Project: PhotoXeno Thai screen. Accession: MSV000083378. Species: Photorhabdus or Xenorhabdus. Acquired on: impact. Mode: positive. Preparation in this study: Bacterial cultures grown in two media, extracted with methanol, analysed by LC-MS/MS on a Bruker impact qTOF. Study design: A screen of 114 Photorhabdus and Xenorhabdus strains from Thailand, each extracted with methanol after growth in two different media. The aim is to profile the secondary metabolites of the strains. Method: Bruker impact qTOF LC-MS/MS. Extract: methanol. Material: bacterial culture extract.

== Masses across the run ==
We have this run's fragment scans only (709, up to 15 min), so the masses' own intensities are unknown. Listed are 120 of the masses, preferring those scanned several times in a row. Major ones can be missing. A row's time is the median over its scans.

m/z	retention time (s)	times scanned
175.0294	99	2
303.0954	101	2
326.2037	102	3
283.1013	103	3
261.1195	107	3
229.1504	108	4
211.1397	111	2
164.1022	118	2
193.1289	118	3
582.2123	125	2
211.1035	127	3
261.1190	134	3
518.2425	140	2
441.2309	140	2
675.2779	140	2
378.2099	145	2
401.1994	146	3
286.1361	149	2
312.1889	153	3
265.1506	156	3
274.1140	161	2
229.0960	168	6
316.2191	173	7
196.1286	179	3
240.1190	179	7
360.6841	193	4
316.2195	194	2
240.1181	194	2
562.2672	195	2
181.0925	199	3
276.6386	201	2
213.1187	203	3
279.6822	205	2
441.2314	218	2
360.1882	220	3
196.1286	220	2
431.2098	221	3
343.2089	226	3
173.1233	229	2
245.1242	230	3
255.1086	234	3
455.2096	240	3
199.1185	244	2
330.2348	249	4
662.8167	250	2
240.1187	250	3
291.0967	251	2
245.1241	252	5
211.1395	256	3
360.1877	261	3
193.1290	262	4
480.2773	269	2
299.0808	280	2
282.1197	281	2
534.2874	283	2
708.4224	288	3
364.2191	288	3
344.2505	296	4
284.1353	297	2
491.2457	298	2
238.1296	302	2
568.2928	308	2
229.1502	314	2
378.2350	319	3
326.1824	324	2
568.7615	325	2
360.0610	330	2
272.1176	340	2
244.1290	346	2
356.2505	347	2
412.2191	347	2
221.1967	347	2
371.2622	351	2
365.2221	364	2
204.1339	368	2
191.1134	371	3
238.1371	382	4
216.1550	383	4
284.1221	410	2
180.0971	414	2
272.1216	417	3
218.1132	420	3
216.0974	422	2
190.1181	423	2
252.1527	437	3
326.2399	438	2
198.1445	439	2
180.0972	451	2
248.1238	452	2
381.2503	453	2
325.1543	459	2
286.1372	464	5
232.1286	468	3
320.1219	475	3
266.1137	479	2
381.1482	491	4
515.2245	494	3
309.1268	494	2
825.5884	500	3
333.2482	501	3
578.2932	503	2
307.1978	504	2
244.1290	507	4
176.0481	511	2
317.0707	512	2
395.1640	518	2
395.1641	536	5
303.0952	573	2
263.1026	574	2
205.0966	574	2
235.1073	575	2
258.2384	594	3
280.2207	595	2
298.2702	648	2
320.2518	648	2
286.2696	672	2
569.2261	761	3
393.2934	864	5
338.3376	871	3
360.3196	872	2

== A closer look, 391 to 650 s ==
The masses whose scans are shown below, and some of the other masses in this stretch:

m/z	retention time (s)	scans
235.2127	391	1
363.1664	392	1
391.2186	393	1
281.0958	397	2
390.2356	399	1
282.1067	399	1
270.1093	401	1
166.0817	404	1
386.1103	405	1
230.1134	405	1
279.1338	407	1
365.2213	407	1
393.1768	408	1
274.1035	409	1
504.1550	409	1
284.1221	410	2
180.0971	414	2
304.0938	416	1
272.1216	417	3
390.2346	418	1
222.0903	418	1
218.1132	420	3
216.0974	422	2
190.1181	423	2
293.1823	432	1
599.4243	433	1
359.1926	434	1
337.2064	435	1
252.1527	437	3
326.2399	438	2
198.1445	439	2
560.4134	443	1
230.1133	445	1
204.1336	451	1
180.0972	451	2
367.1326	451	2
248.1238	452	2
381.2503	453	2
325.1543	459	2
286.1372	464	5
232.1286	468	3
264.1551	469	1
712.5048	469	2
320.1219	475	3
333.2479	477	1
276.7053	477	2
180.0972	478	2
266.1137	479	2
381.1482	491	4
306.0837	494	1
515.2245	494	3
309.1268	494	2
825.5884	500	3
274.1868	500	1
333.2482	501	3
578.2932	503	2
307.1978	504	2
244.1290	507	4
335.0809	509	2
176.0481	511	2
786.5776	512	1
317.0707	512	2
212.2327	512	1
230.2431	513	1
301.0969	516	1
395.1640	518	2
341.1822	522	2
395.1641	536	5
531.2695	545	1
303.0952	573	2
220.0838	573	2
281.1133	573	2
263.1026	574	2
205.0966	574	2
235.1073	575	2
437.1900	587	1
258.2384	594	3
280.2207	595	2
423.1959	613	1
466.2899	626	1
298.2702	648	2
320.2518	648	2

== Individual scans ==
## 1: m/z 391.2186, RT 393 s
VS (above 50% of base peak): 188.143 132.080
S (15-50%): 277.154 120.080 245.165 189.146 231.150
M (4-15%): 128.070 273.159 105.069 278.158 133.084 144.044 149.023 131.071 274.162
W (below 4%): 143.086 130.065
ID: Losses from the precursor: C6H10O4 to 245.165, C8H13NO5 to 188.143. Tentative formulas, best first: C21H31N2O5+ 0.13. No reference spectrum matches.

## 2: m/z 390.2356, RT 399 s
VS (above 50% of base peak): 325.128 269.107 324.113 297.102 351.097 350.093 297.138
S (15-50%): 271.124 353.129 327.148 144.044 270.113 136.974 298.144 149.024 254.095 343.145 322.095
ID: Ion formula probably C21H32N3O4+. This scan alone may not settle the call. Some main peaks are unassigned, so the spectrum may be mixed.

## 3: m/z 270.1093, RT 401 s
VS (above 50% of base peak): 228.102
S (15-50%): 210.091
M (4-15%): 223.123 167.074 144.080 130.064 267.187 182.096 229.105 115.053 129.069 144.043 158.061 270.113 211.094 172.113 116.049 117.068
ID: Likely calcium adduct ion: CaC10H23O4Na+.

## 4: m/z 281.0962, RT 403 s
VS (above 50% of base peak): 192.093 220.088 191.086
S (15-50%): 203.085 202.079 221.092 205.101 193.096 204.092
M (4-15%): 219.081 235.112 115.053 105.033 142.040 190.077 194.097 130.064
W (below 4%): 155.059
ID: Likely calcium adduct ion: CaC14H22OCl+.

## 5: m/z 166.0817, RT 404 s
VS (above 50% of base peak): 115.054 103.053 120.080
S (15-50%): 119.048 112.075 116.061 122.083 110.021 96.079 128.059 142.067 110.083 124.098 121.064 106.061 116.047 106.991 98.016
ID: Losses from the precursor: C2H4O2 to 106.061. No formula scored well. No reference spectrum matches.

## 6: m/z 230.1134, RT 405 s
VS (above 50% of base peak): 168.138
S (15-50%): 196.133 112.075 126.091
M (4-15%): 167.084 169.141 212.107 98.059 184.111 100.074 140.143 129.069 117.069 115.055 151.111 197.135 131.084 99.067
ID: No formula scored well. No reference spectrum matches.

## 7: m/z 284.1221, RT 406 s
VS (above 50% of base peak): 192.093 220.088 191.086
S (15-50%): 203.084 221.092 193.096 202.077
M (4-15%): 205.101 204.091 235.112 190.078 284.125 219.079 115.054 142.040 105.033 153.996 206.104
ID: Likely calcium adduct ion: CaC12H24N2OS+.

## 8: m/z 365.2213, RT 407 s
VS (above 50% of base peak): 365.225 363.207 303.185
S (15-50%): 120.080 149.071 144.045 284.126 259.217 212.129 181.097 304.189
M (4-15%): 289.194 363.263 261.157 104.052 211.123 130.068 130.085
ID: Tentative formulas, best first: C23H29N2O2+ 0.31. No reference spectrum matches.

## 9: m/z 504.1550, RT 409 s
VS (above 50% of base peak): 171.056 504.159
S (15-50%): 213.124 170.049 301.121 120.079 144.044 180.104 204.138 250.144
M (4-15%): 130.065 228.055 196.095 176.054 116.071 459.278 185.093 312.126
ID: Low-mass fragments fit 116.071 C5H10NO2+. No formula scored well. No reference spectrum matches.

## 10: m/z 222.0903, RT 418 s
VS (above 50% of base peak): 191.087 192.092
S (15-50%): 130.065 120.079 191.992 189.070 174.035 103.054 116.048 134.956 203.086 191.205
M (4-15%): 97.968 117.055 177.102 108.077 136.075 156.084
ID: Tentative formulas, best first: C15H12NO+ 0.82. If right, neutral C15H11NO, [M+H]+. If C15H12NO+: assigned ions: 130.065 C9H8N+, 116.048 C8H6N+, 103.054 C8H7+. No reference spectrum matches.

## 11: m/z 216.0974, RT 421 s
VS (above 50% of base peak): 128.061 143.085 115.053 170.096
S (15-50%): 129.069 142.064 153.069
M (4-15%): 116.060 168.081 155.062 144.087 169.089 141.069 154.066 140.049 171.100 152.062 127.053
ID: Ion C13H14NO2+, likely [M+H]+ of C13H13NO2; structure open.

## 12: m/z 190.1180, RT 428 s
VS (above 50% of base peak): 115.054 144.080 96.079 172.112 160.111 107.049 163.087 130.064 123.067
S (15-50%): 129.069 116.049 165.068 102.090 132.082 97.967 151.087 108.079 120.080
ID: No formula scored well. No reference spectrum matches.

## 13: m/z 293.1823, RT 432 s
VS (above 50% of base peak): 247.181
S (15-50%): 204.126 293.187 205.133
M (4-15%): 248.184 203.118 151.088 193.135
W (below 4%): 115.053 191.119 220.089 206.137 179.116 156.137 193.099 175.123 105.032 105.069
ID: Tentative formulas, best first: C16H25N2O3+ 0.76. If right, neutral C16H24N2O3, [M+H]+. If C16H25N2O3+: fragments: 247.181 C15H23N2O+, 205.133 C12H17N2O+, 203.118 C12H15N2O+. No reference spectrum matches.

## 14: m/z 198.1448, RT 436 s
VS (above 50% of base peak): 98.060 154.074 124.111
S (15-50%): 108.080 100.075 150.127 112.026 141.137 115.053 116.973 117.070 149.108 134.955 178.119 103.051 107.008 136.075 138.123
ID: Losses from the precursor: C2H4O2 to 138.123. Low-mass fragments fit 141.137 C8H17N2+. No formula scored well. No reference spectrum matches.

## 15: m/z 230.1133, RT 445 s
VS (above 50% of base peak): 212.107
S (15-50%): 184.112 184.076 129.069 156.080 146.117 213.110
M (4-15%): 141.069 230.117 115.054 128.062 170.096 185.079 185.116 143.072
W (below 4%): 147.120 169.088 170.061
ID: Fragment formulas: 212.107 C14H14NO+, 184.112 C13H14N+, 184.076 C12H10NO+, 129.069 C10H9+. Ion C14H16NO2+, likely [M+H]+ of C14H15NO2; structure open.

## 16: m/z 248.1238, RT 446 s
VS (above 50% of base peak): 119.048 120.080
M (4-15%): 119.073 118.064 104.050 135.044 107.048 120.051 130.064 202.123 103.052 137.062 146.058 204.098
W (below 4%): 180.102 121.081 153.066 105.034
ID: Ion formula probably C14H18NO3+. This ion alone may not settle the call.

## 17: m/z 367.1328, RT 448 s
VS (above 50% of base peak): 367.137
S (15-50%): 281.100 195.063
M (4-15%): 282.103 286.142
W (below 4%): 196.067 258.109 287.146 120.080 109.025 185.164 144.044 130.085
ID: The ion is C16H24NaO8+.

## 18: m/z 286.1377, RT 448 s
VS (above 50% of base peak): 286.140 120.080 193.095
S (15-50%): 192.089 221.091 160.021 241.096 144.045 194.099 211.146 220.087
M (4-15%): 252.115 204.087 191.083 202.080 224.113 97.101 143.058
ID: Low-mass fragments fit 97.101 C7H13+. Tentative formulas, best first: C12H20N3O5+ 0.23. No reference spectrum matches.

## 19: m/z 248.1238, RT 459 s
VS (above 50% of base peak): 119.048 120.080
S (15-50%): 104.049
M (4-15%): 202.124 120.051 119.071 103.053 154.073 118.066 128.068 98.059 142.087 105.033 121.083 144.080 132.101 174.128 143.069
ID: Tentative formulas, best first: C14H18NO3+ 0.20. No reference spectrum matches.

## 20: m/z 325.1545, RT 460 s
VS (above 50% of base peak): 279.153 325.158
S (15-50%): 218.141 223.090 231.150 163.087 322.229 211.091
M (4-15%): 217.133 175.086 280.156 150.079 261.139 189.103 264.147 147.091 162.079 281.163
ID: Losses from the precursor: CH2O2 + H2O to 261.139. Tentative formulas, best first: C16H25N2O3S+ 0.38. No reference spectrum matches.

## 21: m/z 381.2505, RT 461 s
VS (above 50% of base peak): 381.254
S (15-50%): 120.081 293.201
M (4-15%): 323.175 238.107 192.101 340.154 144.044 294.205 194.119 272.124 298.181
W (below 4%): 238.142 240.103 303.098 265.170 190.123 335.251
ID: Ion formula probably C24H33N2O2+.

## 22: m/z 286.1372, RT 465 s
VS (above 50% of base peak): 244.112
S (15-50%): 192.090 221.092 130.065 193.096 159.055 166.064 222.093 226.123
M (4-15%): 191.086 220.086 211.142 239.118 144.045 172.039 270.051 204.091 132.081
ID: Ion formula probably C15H21NNaO3+. This ion alone may not settle the call.

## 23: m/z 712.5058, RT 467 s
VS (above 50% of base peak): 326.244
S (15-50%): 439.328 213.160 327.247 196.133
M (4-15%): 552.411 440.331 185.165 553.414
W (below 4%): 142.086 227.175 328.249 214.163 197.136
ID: [M+H]+ of C39H65N7O5; a weak lead is Rhabdopeptide J, CNC(C(=O)NC(C(=O)N(C)C(C(=O)N(C)C(C(=O)N(C)C(C(=O)NCCc1c[nH]c2ccccc12)C(C)C)C(C)C)C(C)C)C(C)C)C(C)C or something close to it. Likely class: Carboxylic acids and derivatives.
Candidates for C39H65N7O5 [M+H]+, with the chance of each: Rhabdopeptide J, CNC(C(=O)NC(C(=O)N(C)C(C(=O)N(C)C(C(=O)N(C)C(C(=O)NCCc1c[nH]c2ccccc12)C(C)C)C(C)C)C(C)C)C(C)C)C(C)C 0.37; CC(C)C(N)C(=O)N(C)C(C(=O)N(C)C(C(=O)N(C)C(C(=O)N(C)C(C(=O)NCCc1c[nH]c2ccccc12)C(C)C)C(C)C)C(C)C)C(C)C (in silico) 0.03; none of these 0.60

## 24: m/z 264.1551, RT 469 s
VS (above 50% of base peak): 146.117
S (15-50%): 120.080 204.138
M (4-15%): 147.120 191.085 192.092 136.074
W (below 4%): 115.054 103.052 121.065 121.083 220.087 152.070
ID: Assigned product ions: 204.138 C13H18NO+, 146.117 C7H16NO2+, 136.074 C8H10NO+. Ion C15H22NO3+, likely [M+H]+ of C15H21NO3; structure open.

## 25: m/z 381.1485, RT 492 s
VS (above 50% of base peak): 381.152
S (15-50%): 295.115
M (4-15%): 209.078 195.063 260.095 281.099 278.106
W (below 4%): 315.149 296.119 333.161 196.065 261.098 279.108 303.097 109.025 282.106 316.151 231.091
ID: Ion C17H26NaO8+, likely [M+Na]+ of C17H26O8; structure open.
Candidates for C17H26O8 [M+Na]+, with the chance of each: CC1CCC(=O)OC(C)CC(=O)OC(C)CC(=O)OC(C)CC(=O)O1 (in silico) 0.15; CCC1CC(=O)OC(C)CC(=O)OC(C)CC(=O)OC(C)CC(=O)O1 (in silico) 0.05; none of these 0.80

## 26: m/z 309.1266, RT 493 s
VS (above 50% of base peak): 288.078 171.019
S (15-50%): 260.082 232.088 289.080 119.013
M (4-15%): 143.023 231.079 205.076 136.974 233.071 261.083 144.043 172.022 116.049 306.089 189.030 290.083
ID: Likely calcium adduct ion: CaC11H27NO4S+.

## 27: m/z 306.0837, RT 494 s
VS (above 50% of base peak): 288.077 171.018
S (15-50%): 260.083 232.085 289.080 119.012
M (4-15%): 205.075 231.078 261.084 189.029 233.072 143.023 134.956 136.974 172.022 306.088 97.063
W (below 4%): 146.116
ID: Losses from the precursor: C2H2O3 to 232.085. Ion formula probably C17H12N3O3+.

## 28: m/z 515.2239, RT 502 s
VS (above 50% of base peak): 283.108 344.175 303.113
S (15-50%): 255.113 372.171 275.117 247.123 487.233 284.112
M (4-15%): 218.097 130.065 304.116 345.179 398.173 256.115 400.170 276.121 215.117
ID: Losses from the precursor: CO to 487.233. Ion C29H31N4O5+, likely [M+H]+ of C29H30N4O5; structure open. Likely class: Carboxylic acids and derivatives.

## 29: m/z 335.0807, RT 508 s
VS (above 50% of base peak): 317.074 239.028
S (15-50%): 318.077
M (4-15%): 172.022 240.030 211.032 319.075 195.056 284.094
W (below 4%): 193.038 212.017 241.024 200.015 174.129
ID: Ion C19H15N2O2S+, likely [M+H]+ of C19H14N2O2S; structure open.

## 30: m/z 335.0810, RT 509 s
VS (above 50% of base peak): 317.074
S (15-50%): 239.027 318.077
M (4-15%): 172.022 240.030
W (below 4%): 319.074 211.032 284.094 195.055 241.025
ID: Ion C19H15N2O2S+, likely [M+H]+ of C19H14N2O2S; structure open.

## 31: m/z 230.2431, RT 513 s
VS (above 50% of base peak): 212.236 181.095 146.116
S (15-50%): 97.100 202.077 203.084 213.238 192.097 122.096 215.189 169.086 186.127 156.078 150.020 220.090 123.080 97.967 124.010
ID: No formula scored well. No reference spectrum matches.

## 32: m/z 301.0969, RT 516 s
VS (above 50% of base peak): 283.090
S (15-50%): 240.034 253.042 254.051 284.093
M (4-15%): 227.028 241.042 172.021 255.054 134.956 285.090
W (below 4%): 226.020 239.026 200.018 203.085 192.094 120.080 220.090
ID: Ion C16H17N2O2S+, likely [M+H]+ of C16H16N2O2S; structure open.

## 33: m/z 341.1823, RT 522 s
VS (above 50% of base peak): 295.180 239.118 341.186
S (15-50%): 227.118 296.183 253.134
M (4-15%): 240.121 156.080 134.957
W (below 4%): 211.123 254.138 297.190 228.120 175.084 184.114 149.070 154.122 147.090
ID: Ion formula probably C20H25N2O3+.

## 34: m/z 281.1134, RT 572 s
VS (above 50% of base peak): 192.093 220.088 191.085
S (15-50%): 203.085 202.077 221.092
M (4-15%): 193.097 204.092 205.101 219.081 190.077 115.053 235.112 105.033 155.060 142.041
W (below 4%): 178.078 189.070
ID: Peaks explained: 205.101 C16H13+, 203.085 C16H11+, 191.085 C15H11+. Level 4: C18H16O3 | [M+H]+.

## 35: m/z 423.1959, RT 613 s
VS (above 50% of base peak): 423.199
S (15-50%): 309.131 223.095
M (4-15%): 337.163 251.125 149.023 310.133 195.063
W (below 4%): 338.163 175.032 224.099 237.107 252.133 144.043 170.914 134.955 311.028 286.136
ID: Fragment formulas: 237.107 C11H18NaO4+, 149.023 C8H5O3+. The ion is C20H32NaO8+.

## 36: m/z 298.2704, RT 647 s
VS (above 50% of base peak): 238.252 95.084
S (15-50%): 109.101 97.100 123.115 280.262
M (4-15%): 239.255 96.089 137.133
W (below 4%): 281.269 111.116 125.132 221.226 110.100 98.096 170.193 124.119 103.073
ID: Ion C18H36NO2+, likely [M+H]+ of C18H35NO2; structure open.
Candidates for C18H35NO2 [M+H]+, with the chance of each: CC(=O)NCCCCCCCC=CCCCCCCCO (in silico) 0.12; C=CCCCCCCCCCCCC(O)C(C)NC(C)=O (in silico) 0.03; none of these 0.85

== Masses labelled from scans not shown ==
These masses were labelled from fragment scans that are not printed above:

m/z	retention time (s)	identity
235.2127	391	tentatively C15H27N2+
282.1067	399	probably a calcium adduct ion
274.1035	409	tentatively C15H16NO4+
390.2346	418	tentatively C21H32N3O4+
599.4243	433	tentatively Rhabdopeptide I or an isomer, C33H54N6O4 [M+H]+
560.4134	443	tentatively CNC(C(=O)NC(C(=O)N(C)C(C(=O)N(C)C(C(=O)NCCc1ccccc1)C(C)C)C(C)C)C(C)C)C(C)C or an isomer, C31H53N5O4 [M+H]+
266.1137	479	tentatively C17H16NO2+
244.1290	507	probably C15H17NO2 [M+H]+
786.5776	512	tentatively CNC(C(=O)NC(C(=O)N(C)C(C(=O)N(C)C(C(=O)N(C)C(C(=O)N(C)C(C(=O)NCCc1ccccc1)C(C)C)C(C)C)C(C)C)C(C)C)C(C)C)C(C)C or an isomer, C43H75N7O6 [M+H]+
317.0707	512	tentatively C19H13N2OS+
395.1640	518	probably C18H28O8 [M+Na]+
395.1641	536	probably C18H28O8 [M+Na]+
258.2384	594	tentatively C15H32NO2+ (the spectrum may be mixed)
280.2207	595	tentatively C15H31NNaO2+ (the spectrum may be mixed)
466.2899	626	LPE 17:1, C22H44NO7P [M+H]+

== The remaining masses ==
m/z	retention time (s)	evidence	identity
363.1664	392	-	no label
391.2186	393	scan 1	no label
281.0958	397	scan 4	probably a calcium adduct ion
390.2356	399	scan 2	tentatively C21H32N3O4+ (the spectrum may be mixed)
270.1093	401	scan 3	probably a calcium adduct ion
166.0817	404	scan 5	no label
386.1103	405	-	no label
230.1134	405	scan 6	no label
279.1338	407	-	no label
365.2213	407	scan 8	no label
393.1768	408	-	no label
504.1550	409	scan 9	no label
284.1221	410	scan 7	probably a calcium adduct ion
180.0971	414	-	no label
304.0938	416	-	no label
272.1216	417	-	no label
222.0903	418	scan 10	no label
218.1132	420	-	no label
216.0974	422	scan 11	probably C13H13NO2 [M+H]+
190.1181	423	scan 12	no label
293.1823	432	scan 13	no label
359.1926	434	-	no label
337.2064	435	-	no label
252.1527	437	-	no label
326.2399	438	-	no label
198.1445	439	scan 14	no label
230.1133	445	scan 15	probably C14H15NO2 [M+H]+
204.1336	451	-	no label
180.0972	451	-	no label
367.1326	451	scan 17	C16H24NaO8+
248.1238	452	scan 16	tentatively C14H18NO3+
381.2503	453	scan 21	tentatively C24H33N2O2+
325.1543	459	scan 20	no label
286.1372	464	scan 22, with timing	probably [M+Na]+ of the molecule that gives 264.1551 (C15H21NO3)
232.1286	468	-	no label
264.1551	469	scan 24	probably C15H21NO3 [M+H]+
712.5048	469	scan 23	tentatively Rhabdopeptide J or an isomer, C39H65N7O5 [M+H]+
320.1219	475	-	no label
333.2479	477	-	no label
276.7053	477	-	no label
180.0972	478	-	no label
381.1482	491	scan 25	probably C17H26O8 [M+Na]+
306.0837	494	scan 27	tentatively C17H12N3O3+
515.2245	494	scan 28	probably C29H30N4O5 [M+H]+
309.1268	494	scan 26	probably a calcium adduct ion
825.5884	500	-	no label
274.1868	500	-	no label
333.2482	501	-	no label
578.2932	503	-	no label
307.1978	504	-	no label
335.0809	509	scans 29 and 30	probably C19H14N2O2S [M+H]+
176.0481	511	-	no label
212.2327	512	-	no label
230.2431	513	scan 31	no label
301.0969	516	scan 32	probably C16H16N2O2S [M+H]+
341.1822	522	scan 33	tentatively C20H25N2O3+
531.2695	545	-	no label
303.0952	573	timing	probably [M+Na]+ of the molecule that gives 281.1133 (C18H16O3)
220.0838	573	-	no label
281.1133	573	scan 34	probably C18H16O3 [M+H]+
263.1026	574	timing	probably [M+H-H2O]+ of the molecule that gives 281.1133 (C18H16O3)
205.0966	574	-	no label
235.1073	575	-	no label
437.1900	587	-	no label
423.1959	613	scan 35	C20H32NaO8+
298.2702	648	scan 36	probably C18H35NO2 [M+H]+
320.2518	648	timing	probably [M+Na]+ of the molecule that gives 298.2702 (C18H35NO2)

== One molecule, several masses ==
- At 469 s, 2 masses probably come from one molecule, C15H21NO3: 264.1551 [M+H]+ and 286.1372 [M+Na]+.
- At 573 s, 3 masses probably come from one molecule, C18H16O3: 281.1133 [M+H]+, 303.0952 [M+Na]+ and 263.1026 [M+H-H2O]+.
- At 648 s, 2 masses probably come from one molecule, C18H35NO2: 298.2702 [M+H]+ and 320.2518 [M+Na]+.